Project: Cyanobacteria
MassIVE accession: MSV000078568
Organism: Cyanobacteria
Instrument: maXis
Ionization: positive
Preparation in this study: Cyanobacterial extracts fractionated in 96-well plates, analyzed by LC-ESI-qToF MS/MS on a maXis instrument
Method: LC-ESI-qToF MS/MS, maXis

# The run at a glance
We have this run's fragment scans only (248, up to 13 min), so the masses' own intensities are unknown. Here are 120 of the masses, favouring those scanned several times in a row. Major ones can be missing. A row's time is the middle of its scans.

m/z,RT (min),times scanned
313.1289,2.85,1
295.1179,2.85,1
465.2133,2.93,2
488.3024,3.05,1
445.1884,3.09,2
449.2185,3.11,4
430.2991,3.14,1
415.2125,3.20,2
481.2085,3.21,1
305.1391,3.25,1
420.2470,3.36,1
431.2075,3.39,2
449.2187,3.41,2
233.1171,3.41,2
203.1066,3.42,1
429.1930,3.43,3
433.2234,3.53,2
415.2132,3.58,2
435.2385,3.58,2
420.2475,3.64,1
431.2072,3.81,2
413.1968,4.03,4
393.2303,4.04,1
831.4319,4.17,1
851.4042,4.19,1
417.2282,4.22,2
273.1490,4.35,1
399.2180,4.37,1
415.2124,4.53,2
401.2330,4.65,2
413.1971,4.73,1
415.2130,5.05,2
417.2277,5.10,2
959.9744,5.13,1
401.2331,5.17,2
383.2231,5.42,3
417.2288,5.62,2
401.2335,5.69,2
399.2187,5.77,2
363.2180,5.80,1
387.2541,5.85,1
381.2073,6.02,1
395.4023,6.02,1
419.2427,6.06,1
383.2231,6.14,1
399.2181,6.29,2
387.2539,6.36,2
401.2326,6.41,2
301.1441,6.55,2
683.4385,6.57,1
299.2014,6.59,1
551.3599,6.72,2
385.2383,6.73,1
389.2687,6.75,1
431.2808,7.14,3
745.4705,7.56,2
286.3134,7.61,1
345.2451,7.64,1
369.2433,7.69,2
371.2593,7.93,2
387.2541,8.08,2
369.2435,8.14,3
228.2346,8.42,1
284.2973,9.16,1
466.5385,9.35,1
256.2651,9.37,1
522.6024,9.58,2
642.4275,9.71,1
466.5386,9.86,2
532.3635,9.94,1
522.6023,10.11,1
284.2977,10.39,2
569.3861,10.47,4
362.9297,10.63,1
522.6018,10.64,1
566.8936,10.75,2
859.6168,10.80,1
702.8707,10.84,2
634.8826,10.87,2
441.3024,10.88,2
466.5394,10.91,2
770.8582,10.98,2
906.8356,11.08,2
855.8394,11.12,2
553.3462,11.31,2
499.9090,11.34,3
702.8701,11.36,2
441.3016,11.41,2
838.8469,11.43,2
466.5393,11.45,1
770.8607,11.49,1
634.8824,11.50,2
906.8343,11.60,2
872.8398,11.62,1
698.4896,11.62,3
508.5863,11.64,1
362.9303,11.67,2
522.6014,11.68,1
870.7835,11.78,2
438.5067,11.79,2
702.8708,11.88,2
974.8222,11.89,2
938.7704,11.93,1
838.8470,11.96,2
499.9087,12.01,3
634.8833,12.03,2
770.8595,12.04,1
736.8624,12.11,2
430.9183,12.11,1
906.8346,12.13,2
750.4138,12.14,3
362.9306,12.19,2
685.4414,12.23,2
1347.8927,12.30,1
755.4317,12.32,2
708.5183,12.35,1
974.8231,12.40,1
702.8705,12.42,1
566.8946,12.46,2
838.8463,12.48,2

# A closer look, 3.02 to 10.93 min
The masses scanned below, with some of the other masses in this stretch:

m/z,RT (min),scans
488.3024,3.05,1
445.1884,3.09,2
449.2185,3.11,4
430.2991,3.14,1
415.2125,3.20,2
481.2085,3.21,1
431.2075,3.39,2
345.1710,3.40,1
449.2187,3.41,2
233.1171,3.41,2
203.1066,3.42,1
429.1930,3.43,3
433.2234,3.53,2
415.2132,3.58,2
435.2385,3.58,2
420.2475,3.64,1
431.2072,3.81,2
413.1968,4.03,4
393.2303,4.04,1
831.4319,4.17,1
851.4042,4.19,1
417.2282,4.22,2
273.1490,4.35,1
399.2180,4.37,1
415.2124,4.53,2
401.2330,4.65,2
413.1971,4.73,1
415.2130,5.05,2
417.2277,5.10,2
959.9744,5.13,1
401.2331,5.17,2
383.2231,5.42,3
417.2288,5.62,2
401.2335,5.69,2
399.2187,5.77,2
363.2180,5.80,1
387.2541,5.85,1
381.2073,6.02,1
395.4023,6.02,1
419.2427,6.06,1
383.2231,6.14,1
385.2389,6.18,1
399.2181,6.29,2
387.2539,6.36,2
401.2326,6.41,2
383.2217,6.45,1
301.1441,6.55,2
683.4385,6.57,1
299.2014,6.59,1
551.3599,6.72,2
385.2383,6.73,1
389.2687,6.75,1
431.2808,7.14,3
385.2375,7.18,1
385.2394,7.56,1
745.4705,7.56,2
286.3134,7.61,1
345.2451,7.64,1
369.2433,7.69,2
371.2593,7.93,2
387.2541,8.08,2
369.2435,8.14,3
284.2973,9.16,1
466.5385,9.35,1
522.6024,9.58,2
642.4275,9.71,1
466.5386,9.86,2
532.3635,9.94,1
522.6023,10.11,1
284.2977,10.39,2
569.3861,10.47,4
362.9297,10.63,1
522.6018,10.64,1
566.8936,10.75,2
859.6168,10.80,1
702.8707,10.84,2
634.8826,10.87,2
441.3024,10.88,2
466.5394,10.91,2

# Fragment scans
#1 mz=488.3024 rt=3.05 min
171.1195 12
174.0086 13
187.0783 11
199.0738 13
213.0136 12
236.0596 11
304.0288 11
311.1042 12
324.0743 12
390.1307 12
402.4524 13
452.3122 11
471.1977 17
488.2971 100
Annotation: Best ion formula, uncertain: C26H43NNaO6+. This scan alone may not settle the call.

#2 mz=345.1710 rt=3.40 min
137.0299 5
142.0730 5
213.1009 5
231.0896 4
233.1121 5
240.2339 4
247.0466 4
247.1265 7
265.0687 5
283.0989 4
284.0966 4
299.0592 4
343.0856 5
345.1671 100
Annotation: Best ion formula, uncertain: C18H26NaO5+. This scan alone may not settle the call.

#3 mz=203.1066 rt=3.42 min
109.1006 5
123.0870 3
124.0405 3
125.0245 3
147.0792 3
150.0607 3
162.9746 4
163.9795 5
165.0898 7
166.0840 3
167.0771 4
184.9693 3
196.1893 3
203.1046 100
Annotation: Best ion formula, uncertain: C11H16NaO2+. This ion alone may not settle the call.

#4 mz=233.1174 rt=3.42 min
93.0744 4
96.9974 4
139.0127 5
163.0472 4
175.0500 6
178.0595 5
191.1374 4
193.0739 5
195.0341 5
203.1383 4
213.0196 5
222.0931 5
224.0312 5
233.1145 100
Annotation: Best ion formula, uncertain: C12H18NaO3+. This ion alone may not settle the call.

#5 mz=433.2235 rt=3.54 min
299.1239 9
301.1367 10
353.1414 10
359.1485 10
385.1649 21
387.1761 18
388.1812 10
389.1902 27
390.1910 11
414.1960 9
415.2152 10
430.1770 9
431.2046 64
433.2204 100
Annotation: Best ion formula, uncertain: C22H34NaO7+. This scan alone may not settle the call.

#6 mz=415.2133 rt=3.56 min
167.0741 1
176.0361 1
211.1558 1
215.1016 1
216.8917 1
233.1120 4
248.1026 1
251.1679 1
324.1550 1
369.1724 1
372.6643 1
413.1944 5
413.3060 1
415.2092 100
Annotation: Best ion formula, uncertain: C24H31O6+. This scan alone may not settle the call.

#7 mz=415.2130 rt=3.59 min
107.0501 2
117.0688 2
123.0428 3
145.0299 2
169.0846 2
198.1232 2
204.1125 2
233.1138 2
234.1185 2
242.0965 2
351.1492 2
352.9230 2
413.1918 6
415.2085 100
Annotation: Best ion formula, uncertain: C24H31O6+. This scan alone may not settle the call.

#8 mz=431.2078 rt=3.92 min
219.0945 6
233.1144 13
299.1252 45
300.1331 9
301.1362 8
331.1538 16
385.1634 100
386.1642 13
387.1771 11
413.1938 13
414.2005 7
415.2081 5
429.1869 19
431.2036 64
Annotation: Best ion formula, uncertain: C22H32NaO7+. This scan alone may not settle the call. Estimated probability 0.64.
Peaks:
- 431.2036 C22H32NaO7+ (precursor)
- 413.1938 C22H30NaO6+ (loss of H2O)
- 385.1634 C20H26NaO6+ (loss of C2H6O)
- 299.1252 C16H20NaO4+

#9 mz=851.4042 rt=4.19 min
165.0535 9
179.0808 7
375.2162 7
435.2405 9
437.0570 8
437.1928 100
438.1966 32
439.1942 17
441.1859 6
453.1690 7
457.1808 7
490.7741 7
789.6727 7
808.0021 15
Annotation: Best ion formula, uncertain: C48H60NaO12+. This scan alone may not settle the call. Estimated probability 0.77.
Peaks:
- 435.2405 C24H35O7+

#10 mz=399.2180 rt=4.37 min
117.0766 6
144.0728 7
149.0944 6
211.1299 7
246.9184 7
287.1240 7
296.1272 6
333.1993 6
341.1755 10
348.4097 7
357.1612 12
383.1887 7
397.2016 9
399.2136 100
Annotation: Best ion formula, uncertain: C22H32NaO5+. This scan alone may not settle the call.

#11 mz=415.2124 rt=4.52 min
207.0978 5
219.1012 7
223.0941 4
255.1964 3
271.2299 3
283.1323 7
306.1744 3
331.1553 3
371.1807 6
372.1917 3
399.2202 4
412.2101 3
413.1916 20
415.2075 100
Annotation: Best ion formula, uncertain: C24H31O6+. This scan alone may not settle the call.

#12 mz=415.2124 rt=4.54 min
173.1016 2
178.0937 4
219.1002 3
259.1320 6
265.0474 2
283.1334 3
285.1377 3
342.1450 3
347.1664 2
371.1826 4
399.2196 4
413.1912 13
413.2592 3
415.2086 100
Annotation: Best ion formula, uncertain: C24H31O6+. This scan alone may not settle the call.

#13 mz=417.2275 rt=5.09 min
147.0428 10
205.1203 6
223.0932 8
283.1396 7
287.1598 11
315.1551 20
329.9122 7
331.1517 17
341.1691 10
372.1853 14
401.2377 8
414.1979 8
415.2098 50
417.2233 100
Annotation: Best ion formula, uncertain: C22H34NaO6+. This scan alone may not settle the call.

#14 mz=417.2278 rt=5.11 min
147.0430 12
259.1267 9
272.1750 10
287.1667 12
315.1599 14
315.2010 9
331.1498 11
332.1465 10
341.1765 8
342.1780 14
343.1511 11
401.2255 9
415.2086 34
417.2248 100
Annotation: Best ion formula, uncertain: C22H34NaO6+. This scan alone may not settle the call.

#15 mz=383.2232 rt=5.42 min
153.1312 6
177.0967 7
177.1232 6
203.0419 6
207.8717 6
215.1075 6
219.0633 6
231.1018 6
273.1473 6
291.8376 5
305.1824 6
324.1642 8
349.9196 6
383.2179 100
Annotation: Best ion formula, uncertain: C22H32NaO4+. This ion alone may not settle the call.

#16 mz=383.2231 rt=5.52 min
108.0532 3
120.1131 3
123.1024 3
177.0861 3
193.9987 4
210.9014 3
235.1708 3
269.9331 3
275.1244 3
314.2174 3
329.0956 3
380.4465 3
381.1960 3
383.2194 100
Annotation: Best ion formula, uncertain: C22H32NaO4+. This ion alone may not settle the call.

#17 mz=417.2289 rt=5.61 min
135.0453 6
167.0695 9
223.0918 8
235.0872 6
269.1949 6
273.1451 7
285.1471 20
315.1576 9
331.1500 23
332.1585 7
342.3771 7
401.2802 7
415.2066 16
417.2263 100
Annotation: Best ion formula, uncertain: C22H34NaO6+. This scan alone may not settle the call. Estimated probability 0.65.
Peaks:
- 417.2263 C22H34NaO6+ (precursor)
- 285.1471 C16H22NaO3+
- 273.1451 C15H22NaO3+
- 223.0918 C10H16NaO4+
- 135.0453 C8H7O2+

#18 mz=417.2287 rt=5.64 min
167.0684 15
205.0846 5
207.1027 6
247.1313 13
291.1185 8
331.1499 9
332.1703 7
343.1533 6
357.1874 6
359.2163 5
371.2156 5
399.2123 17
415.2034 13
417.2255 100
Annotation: Best ion formula, uncertain: C22H34NaO6+. This scan alone may not settle the call.

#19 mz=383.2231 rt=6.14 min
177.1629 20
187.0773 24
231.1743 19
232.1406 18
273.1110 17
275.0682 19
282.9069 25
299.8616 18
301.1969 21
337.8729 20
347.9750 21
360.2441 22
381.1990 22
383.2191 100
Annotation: Best ion formula, uncertain: C22H32NaO4+. This ion alone may not settle the call.

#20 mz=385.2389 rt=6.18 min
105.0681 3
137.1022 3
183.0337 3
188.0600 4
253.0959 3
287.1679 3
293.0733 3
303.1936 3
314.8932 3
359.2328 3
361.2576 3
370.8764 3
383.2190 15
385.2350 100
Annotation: Best ion formula, uncertain: C24H33O4+. This scan alone may not settle the call.

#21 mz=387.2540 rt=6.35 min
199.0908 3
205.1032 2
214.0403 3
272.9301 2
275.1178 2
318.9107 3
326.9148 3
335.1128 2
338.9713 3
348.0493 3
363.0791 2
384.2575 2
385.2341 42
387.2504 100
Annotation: Best ion formula, uncertain: C24H35O4+. This ion alone may not settle the call.

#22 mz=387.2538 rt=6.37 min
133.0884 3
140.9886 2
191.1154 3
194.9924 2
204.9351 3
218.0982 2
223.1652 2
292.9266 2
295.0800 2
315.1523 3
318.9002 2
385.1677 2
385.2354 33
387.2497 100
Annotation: Best ion formula, uncertain: C24H35O4+. This ion alone may not settle the call.

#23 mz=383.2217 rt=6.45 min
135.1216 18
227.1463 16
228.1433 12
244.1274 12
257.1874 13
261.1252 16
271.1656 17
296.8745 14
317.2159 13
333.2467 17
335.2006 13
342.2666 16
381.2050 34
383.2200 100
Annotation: Best ion formula, uncertain: C22H32NaO4+. This scan alone may not settle the call.

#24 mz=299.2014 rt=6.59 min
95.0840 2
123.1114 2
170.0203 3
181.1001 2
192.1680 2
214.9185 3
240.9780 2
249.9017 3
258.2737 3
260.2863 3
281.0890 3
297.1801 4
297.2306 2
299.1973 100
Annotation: Best ion formula, uncertain: C20H27O2+. This ion alone may not settle the call.

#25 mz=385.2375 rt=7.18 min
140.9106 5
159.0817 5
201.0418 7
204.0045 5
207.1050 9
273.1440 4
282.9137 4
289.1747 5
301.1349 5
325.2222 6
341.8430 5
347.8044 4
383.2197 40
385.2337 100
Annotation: Best ion formula, uncertain: C22H34NaO4+. This scan alone may not settle the call.

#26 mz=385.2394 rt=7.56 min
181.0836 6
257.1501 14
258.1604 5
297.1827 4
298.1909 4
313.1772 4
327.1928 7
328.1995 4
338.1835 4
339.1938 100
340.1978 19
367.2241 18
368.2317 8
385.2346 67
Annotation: Ion C22H34NaO4+, likely [M+Na]+ of C22H34O4; structure open. Estimated probability 0.74.
Peaks:
- 385.2346 C22H34NaO4+ (precursor)
- 367.2241 C22H32NaO3+ (loss of H2O)
- 339.1938 C20H28NaO3+ (loss of C2H6O)
- 257.1501 C15H22NaO2+
- 181.0836 C8H14NaO3+

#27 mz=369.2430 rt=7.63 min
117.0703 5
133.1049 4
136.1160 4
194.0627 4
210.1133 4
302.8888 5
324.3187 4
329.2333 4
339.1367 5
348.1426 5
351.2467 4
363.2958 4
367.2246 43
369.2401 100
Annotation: Best ion formula, uncertain: C22H34NaO3+. This scan alone may not settle the call.

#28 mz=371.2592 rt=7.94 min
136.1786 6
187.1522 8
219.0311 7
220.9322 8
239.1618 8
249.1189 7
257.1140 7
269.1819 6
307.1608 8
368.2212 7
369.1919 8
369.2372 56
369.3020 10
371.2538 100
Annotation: Best ion formula, uncertain: C24H35O3+. This scan alone may not settle the call.

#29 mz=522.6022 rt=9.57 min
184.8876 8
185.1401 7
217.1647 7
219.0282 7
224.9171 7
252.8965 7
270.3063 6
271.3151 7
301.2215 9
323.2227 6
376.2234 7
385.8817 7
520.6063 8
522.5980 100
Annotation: Best ion formula, uncertain: C36H76N+. This scan alone may not settle the call.

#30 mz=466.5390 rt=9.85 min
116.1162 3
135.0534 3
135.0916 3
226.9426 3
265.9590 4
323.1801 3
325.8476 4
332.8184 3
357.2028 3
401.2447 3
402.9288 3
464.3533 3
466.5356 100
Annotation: Best ion formula, uncertain: C32H68N+. This scan alone may not settle the call.

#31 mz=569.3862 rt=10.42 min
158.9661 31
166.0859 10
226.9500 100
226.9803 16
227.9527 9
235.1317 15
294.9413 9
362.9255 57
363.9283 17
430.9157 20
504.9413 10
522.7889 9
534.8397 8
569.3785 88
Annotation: Best ion formula, uncertain: C33H54NaO6+. This ion alone may not settle the call. Much of the strong signal is not assigned to this ion.

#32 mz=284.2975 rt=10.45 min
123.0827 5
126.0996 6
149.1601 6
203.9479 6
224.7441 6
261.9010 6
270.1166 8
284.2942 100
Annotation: Best ion formula, uncertain: C18H38NO+. This scan alone may not settle the call.

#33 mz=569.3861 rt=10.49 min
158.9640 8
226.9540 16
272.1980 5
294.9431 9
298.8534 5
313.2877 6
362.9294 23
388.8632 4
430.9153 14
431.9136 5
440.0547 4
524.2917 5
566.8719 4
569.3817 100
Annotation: Best ion formula, uncertain: C33H54NaO6+. This ion alone may not settle the call.

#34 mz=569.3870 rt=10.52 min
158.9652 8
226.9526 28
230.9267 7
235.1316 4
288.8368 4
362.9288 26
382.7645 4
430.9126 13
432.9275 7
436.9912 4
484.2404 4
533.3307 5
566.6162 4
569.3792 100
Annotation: Best ion formula, uncertain: C33H54NaO6+. This ion alone may not settle the call.

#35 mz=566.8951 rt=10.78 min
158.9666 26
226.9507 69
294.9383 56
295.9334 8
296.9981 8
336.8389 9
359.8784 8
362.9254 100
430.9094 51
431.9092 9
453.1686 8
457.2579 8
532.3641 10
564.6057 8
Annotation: Reads as inorganic or metal-containing ion. Estimated probability 0.80.

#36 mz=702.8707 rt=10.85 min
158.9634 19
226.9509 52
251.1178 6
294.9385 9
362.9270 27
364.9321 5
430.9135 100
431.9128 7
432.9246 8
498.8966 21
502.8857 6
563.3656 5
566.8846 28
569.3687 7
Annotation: Likely salt cluster ion: C10H6O16F6Na9+. This scan alone may not settle the call. Estimated probability 0.82.

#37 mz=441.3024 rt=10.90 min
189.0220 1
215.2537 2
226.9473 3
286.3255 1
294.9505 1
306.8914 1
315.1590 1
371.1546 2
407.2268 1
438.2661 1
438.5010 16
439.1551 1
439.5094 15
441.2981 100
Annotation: Best ion formula, uncertain: C26H42NaO4+. This scan alone may not settle the call.

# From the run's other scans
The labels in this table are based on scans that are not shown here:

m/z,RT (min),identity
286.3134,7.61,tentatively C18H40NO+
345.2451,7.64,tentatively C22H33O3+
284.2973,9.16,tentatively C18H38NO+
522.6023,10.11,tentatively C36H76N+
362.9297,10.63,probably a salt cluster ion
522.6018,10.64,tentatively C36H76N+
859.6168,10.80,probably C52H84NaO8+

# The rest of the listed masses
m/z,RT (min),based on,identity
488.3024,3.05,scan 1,tentatively C26H43NNaO6+
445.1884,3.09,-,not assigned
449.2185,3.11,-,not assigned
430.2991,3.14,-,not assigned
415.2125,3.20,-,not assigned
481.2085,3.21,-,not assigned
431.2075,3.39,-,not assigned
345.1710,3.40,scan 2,tentatively C18H26NaO5+
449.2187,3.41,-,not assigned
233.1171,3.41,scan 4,tentatively C12H18NaO3+
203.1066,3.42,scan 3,tentatively C11H16NaO2+
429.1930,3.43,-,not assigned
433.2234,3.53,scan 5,tentatively C22H34NaO7+
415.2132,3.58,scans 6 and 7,tentatively C24H31O6+
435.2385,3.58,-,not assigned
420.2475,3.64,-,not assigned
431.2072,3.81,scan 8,tentatively C22H32NaO7+
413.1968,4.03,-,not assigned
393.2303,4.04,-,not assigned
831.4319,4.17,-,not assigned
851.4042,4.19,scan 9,tentatively C48H60NaO12+
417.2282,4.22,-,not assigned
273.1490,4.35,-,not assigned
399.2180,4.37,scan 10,tentatively C22H32NaO5+
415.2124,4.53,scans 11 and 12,tentatively C24H31O6+
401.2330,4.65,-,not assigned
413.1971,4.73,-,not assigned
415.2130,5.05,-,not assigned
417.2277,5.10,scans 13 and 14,tentatively C22H34NaO6+
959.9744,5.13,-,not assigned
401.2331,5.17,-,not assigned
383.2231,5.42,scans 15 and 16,tentatively C22H32NaO4+
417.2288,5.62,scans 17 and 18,tentatively C22H34NaO6+
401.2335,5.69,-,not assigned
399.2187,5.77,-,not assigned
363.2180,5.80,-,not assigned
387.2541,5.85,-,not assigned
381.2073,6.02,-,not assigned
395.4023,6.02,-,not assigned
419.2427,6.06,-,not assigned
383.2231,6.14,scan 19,tentatively C22H32NaO4+
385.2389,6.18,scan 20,tentatively C24H33O4+
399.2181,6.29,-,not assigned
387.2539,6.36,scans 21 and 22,tentatively C24H35O4+
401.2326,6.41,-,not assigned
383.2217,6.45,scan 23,tentatively C22H32NaO4+
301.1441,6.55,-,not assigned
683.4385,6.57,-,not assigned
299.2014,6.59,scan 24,tentatively C20H27O2+
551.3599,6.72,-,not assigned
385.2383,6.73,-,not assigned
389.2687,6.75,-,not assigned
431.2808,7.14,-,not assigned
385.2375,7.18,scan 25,tentatively C22H34NaO4+
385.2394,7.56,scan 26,probably C22H34O4 [M+Na]+
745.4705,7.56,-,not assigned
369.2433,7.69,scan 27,tentatively C22H34NaO3+
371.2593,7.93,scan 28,tentatively C24H35O3+
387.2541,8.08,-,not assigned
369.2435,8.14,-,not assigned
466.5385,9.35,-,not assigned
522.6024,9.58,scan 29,tentatively C36H76N+
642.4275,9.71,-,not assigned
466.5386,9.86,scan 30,tentatively C32H68N+
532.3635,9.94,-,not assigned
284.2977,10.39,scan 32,tentatively C18H38NO+
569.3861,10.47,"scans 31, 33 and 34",tentatively C33H54NaO6+ (the spectrum may be mixed)
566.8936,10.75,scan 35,probably an inorganic or metal-containing ion
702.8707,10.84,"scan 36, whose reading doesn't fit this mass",not assigned
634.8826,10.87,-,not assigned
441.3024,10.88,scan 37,tentatively C26H42NaO4+
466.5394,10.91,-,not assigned